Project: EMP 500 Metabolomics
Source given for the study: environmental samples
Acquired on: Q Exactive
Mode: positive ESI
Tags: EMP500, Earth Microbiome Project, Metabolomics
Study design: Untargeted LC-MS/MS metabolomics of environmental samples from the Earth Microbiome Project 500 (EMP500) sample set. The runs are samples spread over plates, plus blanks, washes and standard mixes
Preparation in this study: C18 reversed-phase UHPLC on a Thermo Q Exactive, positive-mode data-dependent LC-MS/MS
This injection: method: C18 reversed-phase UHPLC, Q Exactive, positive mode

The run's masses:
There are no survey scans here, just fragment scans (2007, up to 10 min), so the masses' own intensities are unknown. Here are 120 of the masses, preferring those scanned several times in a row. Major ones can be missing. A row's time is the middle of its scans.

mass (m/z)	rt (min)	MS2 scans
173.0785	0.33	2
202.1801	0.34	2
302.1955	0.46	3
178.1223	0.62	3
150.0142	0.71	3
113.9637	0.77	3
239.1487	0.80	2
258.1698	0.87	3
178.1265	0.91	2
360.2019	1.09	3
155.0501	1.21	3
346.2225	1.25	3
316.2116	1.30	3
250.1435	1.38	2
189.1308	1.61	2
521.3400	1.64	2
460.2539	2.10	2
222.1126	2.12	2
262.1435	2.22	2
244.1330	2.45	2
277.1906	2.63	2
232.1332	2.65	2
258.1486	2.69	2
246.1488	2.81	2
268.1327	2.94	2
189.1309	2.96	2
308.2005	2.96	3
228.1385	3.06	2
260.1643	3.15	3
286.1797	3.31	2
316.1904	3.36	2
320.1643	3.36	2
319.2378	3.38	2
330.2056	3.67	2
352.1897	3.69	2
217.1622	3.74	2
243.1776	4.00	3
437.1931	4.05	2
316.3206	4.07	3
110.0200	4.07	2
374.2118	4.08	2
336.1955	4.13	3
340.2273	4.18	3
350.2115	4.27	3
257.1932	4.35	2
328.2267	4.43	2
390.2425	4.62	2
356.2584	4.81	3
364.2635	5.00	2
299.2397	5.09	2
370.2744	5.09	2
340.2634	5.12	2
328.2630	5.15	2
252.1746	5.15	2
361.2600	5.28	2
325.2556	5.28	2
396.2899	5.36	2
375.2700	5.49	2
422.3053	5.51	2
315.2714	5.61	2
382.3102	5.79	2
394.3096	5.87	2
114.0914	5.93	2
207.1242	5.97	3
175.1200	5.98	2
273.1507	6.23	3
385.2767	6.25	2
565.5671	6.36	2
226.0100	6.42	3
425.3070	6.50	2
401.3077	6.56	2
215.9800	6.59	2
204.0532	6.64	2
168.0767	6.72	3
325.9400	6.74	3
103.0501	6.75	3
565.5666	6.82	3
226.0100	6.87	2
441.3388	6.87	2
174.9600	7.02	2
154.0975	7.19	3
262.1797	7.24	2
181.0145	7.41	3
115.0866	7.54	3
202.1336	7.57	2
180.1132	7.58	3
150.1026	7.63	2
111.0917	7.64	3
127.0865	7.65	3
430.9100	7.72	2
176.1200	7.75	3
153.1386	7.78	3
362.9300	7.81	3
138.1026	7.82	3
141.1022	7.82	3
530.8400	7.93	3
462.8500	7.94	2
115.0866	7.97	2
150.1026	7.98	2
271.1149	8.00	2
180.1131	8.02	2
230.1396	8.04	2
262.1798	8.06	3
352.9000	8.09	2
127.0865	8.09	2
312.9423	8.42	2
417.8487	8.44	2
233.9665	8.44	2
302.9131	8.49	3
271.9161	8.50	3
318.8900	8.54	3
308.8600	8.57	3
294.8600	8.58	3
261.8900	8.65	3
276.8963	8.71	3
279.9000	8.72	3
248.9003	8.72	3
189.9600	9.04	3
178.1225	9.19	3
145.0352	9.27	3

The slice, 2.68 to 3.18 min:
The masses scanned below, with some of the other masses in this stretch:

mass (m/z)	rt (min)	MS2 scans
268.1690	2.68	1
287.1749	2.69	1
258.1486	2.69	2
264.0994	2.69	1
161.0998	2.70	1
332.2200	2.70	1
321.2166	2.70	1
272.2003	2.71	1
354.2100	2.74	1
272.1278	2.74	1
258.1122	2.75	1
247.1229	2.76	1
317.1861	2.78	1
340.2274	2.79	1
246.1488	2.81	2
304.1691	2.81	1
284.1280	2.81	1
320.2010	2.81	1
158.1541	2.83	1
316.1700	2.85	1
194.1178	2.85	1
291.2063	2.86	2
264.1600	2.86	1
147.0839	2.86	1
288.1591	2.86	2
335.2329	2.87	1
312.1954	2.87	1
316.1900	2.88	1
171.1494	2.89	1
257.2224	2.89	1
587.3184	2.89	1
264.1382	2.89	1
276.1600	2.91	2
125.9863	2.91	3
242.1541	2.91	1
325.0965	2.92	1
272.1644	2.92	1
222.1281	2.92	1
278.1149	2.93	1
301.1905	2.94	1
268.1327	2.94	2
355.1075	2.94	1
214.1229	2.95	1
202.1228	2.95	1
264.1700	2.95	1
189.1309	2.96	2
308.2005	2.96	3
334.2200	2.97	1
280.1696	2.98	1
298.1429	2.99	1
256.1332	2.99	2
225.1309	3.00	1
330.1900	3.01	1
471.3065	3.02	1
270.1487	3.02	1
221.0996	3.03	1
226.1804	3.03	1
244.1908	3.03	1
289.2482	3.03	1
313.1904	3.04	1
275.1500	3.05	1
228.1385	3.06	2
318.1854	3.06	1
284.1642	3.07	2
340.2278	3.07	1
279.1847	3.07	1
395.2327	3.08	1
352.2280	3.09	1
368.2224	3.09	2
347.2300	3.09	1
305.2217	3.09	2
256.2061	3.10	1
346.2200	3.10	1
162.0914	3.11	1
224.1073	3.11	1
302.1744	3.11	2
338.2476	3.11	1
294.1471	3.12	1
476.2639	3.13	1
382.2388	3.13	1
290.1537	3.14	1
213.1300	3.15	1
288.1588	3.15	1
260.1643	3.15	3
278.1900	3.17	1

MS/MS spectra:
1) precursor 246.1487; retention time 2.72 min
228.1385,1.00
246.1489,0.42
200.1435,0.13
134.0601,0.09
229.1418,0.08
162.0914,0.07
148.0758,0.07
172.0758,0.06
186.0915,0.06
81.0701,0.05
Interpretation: Fragments: 228.1385 C15H18NO+, 200.1435 C14H18N+. Composition C15H20NO2+; not identified further. Confidence 1.00.

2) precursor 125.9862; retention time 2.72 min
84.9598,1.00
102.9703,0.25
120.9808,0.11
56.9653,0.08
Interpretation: Probably not a sample metabolite as such: calcium adduct ion, CaC3H4NO2+. Confidence 0.65.

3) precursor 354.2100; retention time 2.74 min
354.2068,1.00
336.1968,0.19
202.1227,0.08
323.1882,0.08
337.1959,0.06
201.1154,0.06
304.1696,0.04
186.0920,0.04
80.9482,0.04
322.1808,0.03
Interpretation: No annotation.

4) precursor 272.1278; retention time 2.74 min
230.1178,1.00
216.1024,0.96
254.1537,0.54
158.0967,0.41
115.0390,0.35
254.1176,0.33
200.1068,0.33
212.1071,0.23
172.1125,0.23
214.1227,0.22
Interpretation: Fragments: 230.1178 C14H16NO2+, 216.1024 C13H14NO2+. Composition C16H18NO3+; not identified further. Confidence 0.97.

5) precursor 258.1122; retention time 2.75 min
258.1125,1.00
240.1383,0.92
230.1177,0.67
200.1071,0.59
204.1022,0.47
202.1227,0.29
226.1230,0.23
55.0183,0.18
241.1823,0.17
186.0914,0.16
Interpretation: Mass differences fit CO to 230.1177. C15H16NO3+; most likely C15H15NO3 as [M+H]+. No structure assigned. This scan alone may not settle the call. Confidence 0.72.

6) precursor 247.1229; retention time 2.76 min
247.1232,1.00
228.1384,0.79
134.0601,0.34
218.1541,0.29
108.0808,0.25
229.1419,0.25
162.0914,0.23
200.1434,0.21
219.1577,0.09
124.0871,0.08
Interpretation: Low-mass fragments fit 124.0871 C6H10N3+, 108.0808 C7H10N+.

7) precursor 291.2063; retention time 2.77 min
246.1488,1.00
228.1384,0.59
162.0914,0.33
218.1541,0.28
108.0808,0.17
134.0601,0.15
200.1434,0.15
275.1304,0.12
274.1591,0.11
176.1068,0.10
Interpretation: Mass differences fit C2H7N to 246.1488, C3H9NO2 to 200.1434. Fragment formulas: 246.1488 C15H20NO2+, 228.1384 C15H18NO+, 218.1541 C14H20NO+, 162.0914 C10H12NO+. Ion formula probably C17H27N2O2+. Confidence 0.52.

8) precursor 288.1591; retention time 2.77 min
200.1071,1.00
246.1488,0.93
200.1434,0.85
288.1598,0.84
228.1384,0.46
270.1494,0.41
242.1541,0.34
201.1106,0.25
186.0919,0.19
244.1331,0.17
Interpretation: Assigned ions: 270.1494 C17H20NO2+, 246.1488 C15H20NO2+, 242.1541 C16H20NO+, 228.1384 C15H18NO+, 200.1434 C14H18N+, 200.1071 C13H14NO+. C17H22NO3+; most likely C17H21NO3 as [M+H]+. No structure assigned. Confidence 0.95.

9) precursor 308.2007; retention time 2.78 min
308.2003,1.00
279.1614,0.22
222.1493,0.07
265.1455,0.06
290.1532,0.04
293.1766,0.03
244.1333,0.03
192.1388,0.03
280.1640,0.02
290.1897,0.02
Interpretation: Assigned product ions: 290.1897 C21H24N+, 192.1388 C12H18NO+. Ion formula probably C21H26NO+. Confidence 0.90.

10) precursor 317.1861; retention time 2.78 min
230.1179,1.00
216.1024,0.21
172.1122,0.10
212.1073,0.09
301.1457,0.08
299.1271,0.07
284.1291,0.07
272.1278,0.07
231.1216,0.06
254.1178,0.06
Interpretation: Fragment formulas: 230.1179 C14H16NO2+, 216.1024 C13H14NO2+, 172.1122 C12H14N+. C18H25N2O3+; most likely C18H24N2O3 as [M+H]+. No structure assigned. Confidence 0.89.

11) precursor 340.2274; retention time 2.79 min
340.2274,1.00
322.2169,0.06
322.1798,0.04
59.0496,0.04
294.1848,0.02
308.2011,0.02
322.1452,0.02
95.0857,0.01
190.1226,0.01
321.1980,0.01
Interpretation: Fragment formulas: 322.2169 C22H28NO+, 308.2011 C21H26NO+, 294.1848 C20H24NO+, 59.0496 C3H7O+. Composition C22H30NO2+; not identified further. Confidence 0.93.

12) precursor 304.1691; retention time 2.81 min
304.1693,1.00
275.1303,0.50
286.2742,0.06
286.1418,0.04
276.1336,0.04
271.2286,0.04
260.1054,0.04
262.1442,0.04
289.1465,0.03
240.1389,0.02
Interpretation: Ion formula probably C21H22NO+. This scan alone may not settle the call. Confidence 0.78.

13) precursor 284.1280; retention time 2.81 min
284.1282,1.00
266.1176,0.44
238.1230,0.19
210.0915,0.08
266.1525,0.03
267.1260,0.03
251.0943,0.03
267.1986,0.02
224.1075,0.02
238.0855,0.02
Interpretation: Assigned ions: 266.1176 C17H16NO2+, 238.1230 C16H16NO+. Composition C17H18NO3+; not identified further. Confidence 1.00.

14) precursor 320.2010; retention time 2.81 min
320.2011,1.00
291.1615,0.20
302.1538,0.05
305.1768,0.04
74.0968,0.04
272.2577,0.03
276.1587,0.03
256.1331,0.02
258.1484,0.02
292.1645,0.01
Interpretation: Ion formula probably C22H26NO+. Another ion of the same compound would help confirm this. Confidence 0.56.

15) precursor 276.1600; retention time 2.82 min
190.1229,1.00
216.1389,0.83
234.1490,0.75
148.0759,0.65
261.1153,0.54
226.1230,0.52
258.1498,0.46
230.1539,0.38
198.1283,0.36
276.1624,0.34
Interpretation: Fragments: 258.1498 C16H20NO2+, 234.1490 C14H20NO2+, 226.1230 C15H16NO+, 216.1389 C14H18NO+, 190.1229 C12H16NO+, 148.0759 C9H10NO+. C16H22NO3+; most likely C16H21NO3 as [M+H]+. No structure assigned. Confidence 0.83.

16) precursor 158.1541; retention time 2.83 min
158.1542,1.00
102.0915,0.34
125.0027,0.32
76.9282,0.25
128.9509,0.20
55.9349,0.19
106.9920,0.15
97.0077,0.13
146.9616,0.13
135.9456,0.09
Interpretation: Mass differences fit C4H8 to 102.0915. C9H20NO+; most likely C9H19NO as [M+H]+. No structure assigned. Some main peaks are unassigned, so the spectrum may be mixed.

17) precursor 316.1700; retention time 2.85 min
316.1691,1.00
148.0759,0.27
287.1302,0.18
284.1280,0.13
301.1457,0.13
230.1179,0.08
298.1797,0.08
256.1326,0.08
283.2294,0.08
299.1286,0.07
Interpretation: Not annotated.

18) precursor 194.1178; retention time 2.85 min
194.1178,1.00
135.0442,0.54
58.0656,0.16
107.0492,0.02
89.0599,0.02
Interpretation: Mass differences fit C3H9N to 135.0442. Peaks explained: 135.0442 C8H7O2+, 107.0492 C7H7O+, 58.0656 C3H8N+. C11H16NO2+; most likely C11H16NO2 as [M]+. No structure assigned. Confidence 0.88.
Candidates for C11H16NO2 [M]+, with the chance of each: (4-carboxyphenyl)methyl-trimethylazanium, C[N+](C)(C)Cc1ccc(C(=O)O)cc1 57% | (3-carboxyphenyl)methyl-trimethylazanium, C[N+](C)(C)Cc1cccc(C(=O)O)c1 6% | not listed 37%

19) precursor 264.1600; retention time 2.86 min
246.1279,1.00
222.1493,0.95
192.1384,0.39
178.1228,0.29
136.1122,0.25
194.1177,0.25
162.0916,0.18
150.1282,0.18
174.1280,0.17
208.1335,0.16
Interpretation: Mass differences fit C2H2O to 222.1493. Ion formula probably C15H22NO3+. Confidence 0.81.

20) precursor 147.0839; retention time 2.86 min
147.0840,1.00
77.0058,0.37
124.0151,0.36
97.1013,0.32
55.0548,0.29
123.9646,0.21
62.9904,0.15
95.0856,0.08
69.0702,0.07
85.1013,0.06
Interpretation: Fragments: 97.1013 C7H13+, 77.0058 C2H5OS+, 62.9904 CH3OS+, 55.0548 C4H7+. C7H15OS+; most likely C7H14OS as [M+H]+. No structure assigned. Confidence 0.81.

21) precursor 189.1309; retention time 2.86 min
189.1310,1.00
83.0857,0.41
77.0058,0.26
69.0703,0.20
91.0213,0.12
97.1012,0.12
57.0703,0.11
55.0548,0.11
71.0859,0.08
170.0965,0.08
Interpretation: Fragments: 83.0857 C6H11+, 77.0058 C2H5OS+. C10H21OS+; most likely C10H20OS as [M+H]+. No structure assigned. Confidence 0.88.

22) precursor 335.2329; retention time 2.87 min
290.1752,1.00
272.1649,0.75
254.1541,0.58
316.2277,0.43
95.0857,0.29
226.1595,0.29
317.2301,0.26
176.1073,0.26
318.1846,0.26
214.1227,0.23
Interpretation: Assigned product ions: 290.1752 C17H24NO3+, 272.1649 C17H22NO2+, 254.1541 C17H20NO+. Composition C19H31N2O3+; not identified further. Confidence 0.95.

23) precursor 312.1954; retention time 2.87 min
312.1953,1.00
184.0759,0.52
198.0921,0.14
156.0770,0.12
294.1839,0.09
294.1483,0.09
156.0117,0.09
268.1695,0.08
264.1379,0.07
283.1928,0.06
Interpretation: Candidate ion formulas, none certain: C20H26NO2+ 0.91. Top candidate: [M+H]+ of C20H25NO2. Under C20H26NO2+: assigned ions: 268.1695 C18H22NO+, 264.1379 C18H18NO+, 198.0921 C13H12NO+, 184.0759 C12H10NO+.

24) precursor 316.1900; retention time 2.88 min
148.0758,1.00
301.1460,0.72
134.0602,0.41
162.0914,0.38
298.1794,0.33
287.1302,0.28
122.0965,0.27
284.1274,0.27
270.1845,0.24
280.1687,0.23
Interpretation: Mass differences fit H2O to 298.1794, 2 H2O to 280.1687, CH2O2 to 270.1845. Peaks explained: 162.0914 C10H12NO+, 148.0758 C9H10NO+, 134.0602 C8H8NO+. C19H26NO3+; most likely C19H25NO3 as [M+H]+. No structure assigned. Confidence 0.76.

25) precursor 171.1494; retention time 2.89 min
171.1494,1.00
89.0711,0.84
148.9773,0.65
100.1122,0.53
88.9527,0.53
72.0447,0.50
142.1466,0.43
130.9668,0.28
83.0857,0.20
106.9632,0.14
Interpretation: C9H19N2O+; most likely C9H18N2O as [M+H]+. No structure assigned. Confidence 0.90.
Candidates for C9H18N2O [M+H]+, with the chance of each: 3-Cyclohexyl-1,1-dimethylurea, CN(C)C(=O)NC1CCCCC1 32% | 1-Cyclohexyl-3-ethylurea, CCNC(=O)NC1CCCCC1 4% | not listed 64%

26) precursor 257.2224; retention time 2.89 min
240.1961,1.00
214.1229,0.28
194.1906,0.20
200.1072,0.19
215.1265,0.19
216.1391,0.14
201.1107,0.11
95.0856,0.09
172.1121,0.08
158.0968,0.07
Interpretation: Mass differences fit NH3 to 240.1961. Fragments: 240.1961 C14H26NO2+, 194.1906 C13H24N+. Ion formula probably C14H29N2O2+. Confidence 0.84.

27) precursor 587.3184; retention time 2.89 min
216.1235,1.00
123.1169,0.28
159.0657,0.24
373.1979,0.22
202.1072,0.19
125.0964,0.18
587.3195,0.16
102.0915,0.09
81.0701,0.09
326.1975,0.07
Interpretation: Low-mass fragments fit 125.0964 C8H13O+, 123.1169 C9H15+, 102.0915 C5H12NO+, 81.0701 C6H9+. Candidate ion formulas, none certain: C28H47N2O11+ 0.29.

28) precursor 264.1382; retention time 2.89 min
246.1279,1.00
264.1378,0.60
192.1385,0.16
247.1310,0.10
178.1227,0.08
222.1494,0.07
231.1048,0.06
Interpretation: C18H18NO+; most likely C18H17NO as [M+H]+. No structure assigned. Confidence 0.74.

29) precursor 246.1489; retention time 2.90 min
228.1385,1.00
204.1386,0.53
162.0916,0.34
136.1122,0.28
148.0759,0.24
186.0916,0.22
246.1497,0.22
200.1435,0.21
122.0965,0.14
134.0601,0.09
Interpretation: Assigned product ions: 228.1385 C15H18NO+, 204.1386 C13H18NO+, 162.0916 C10H12NO+. Composition C15H20NO2+; not identified further. Confidence 1.00.

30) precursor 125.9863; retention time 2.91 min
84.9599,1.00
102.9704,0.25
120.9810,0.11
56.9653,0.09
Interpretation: Probably not a sample metabolite as such: calcium adduct ion, CaC3H4NO2+. Confidence 0.65.

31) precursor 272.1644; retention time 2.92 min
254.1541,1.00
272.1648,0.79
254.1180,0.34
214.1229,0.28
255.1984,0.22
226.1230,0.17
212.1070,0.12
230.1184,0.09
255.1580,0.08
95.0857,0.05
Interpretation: Mass differences fit H2O to 254.1541, C2H6O to 226.1230. Assigned product ions: 254.1541 C17H20NO+, 226.1230 C15H16NO+, 214.1229 C14H16NO+, 212.1070 C14H14NO+. C17H22NO2+; most likely C17H21NO2 as [M+H]+. No structure assigned. Confidence 0.83.

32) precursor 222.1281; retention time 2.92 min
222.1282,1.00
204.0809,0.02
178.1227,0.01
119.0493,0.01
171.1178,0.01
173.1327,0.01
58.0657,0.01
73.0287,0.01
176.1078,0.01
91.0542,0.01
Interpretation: Low-mass fragments fit 171.1178 C13H15+, 91.0542 C7H7+, 73.0287 C3H5O2+, 58.0657 C3H8N+.

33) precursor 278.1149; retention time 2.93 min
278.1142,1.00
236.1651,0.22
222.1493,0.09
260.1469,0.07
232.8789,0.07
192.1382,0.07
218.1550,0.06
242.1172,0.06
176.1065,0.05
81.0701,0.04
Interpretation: Composition C16H17NNaO2+; not identified further. Another ion of the same compound would help confirm this.

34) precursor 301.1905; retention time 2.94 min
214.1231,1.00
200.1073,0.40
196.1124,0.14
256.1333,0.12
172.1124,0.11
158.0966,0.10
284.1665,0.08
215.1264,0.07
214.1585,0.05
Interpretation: Fragments: 214.1231 C14H16NO+, 200.1073 C13H14NO+. Ion formula probably C18H25N2O2+. Confidence 0.83.

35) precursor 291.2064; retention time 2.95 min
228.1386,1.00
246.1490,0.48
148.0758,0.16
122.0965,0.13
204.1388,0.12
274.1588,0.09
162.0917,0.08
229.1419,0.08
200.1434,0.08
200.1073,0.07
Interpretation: Mass differences fit C2H7N to 246.1490. Fragments: 246.1490 C15H20NO2+, 228.1386 C15H18NO+. Ion formula probably C17H27N2O2+. Confidence 0.52.

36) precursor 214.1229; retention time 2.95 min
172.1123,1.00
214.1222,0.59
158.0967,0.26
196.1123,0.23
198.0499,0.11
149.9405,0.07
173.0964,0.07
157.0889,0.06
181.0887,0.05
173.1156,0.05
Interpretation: Assigned product ions: 196.1123 C14H14N+, 173.0964 C12H13O+, 172.1123 C12H14N+, 158.0967 C11H12N+. Composition C14H16NO+; not identified further. Confidence 1.00.

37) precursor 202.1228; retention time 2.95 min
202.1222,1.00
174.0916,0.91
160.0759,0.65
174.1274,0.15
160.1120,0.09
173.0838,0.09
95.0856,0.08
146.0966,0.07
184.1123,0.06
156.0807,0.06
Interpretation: Fragment formulas: 174.0916 C11H12NO+, 160.0759 C10H10NO+. Composition C13H16NO+; not identified further. Confidence 0.99.

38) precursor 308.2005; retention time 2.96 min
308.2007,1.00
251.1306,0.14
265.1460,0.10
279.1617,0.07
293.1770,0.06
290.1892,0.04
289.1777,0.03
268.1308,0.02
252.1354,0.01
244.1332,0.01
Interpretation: Mass differences fit H2O to 290.1892. Ion formula probably C21H26NO+. Confidence 0.56.

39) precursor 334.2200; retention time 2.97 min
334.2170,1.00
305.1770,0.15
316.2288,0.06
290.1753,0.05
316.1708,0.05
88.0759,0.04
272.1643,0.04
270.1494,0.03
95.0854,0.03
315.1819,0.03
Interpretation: Low-mass fragments fit 95.0854 C7H11+, 88.0759 C4H10NO+.

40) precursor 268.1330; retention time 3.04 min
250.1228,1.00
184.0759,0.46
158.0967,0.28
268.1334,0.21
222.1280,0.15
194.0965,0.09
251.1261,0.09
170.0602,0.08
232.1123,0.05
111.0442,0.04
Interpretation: Fragments: 250.1228 C17H16NO+, 184.0759 C12H10NO+. The ion is best explained as C17H18NO2+.

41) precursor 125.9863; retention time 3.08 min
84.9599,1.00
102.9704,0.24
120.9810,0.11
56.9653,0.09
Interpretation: Probably not a sample metabolite as such: calcium adduct ion, CaC3H4NO2+. Confidence 0.65.

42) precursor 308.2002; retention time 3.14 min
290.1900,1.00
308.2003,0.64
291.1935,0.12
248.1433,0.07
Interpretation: Composition C21H26NO+; not identified further. Confidence 0.99.

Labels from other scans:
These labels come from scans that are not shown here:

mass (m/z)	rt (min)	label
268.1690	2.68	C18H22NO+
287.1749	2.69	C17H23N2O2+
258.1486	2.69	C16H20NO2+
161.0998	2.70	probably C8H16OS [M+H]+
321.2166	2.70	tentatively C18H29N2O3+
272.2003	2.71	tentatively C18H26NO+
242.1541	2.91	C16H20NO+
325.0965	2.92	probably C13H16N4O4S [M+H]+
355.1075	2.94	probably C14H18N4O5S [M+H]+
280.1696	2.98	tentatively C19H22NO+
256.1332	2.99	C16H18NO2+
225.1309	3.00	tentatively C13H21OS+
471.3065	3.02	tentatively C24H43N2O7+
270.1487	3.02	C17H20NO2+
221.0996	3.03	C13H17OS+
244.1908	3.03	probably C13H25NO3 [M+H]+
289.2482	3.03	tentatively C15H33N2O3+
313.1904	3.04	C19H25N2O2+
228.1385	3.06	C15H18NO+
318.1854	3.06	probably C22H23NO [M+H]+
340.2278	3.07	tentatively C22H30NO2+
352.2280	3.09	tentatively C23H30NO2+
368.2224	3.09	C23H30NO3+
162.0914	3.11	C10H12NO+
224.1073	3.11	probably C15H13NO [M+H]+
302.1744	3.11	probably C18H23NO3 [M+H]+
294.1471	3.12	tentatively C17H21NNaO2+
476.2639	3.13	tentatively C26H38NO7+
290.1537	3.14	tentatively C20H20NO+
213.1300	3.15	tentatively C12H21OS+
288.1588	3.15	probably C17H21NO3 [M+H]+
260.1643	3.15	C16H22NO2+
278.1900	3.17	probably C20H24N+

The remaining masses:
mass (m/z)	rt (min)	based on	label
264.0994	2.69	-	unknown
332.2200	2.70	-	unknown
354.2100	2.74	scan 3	unknown
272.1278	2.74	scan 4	C16H18NO3+
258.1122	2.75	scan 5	probably C15H15NO3 [M+H]+
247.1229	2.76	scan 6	unknown
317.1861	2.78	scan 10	probably C18H24N2O3 [M+H]+
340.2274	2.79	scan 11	C22H30NO2+
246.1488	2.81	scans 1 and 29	C15H20NO2+
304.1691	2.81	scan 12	tentatively C21H22NO+
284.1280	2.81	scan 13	C17H18NO3+
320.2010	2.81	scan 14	tentatively C22H26NO+
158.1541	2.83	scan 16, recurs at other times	probably C9H19NO [M+H]+ (the spectrum may be mixed) (perhaps background, or a peak's tail)
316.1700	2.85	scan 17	unknown
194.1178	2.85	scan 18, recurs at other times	probably C11H16NO2 [M]+ (perhaps background, or a peak's tail)
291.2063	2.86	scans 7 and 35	tentatively C17H27N2O2+
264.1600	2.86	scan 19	tentatively C15H22NO3+
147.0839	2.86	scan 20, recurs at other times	probably C7H14OS [M+H]+ (perhaps background, or a peak's tail)
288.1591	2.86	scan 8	probably C17H21NO3 [M+H]+
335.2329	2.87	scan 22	C19H31N2O3+
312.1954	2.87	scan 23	unknown
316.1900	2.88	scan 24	probably C19H25NO3 [M+H]+
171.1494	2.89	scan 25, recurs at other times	probably C9H18N2O [M+H]+ (perhaps background, or a peak's tail)
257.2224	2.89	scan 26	tentatively C14H29N2O2+
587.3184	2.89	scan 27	unknown
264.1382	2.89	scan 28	probably C18H17NO [M+H]+
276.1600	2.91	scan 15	probably C16H21NO3 [M+H]+
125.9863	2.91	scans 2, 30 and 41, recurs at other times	probably a calcium adduct ion (perhaps background, or a peak's tail)
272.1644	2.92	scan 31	probably C17H21NO2 [M+H]+
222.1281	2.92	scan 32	unknown
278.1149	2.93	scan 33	probably C16H17NNaO2+
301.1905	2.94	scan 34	tentatively C18H25N2O2+
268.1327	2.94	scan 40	C17H18NO2+
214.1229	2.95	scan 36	C14H16NO+
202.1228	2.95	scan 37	C13H16NO+
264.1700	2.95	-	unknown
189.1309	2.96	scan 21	probably C10H20OS [M+H]+
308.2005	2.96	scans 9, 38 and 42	tentatively C21H26NO+
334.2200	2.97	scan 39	unknown
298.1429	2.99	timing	probably [M+Na]+ of the molecule that gives 276.1600 (C16H21NO3)
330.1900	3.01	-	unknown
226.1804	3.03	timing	probably [M+H-H2O]+ of the molecule that gives 244.1908 (C13H25NO3)
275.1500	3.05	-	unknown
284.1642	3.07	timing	probably [M+H-H2O]+ of the molecule that gives 302.1744 (C18H23NO3)
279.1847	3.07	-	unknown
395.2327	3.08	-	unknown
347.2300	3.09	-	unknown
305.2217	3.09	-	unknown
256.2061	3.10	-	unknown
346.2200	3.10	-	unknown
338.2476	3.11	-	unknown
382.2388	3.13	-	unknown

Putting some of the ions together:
- At 2.91 min, 2 masses probably come from one molecule, C16H21NO3: 276.1600 [M+H]+ and 298.1429 [M+Na]+.
- At 3.03 min, 2 masses probably come from one molecule, C13H25NO3: 244.1908 [M+H]+ and 226.1804 [M+H-H2O]+.
- At 3.11 min, 2 masses probably come from one molecule, C18H23NO3: 302.1744 [M+H]+ and 284.1642 [M+H-H2O]+.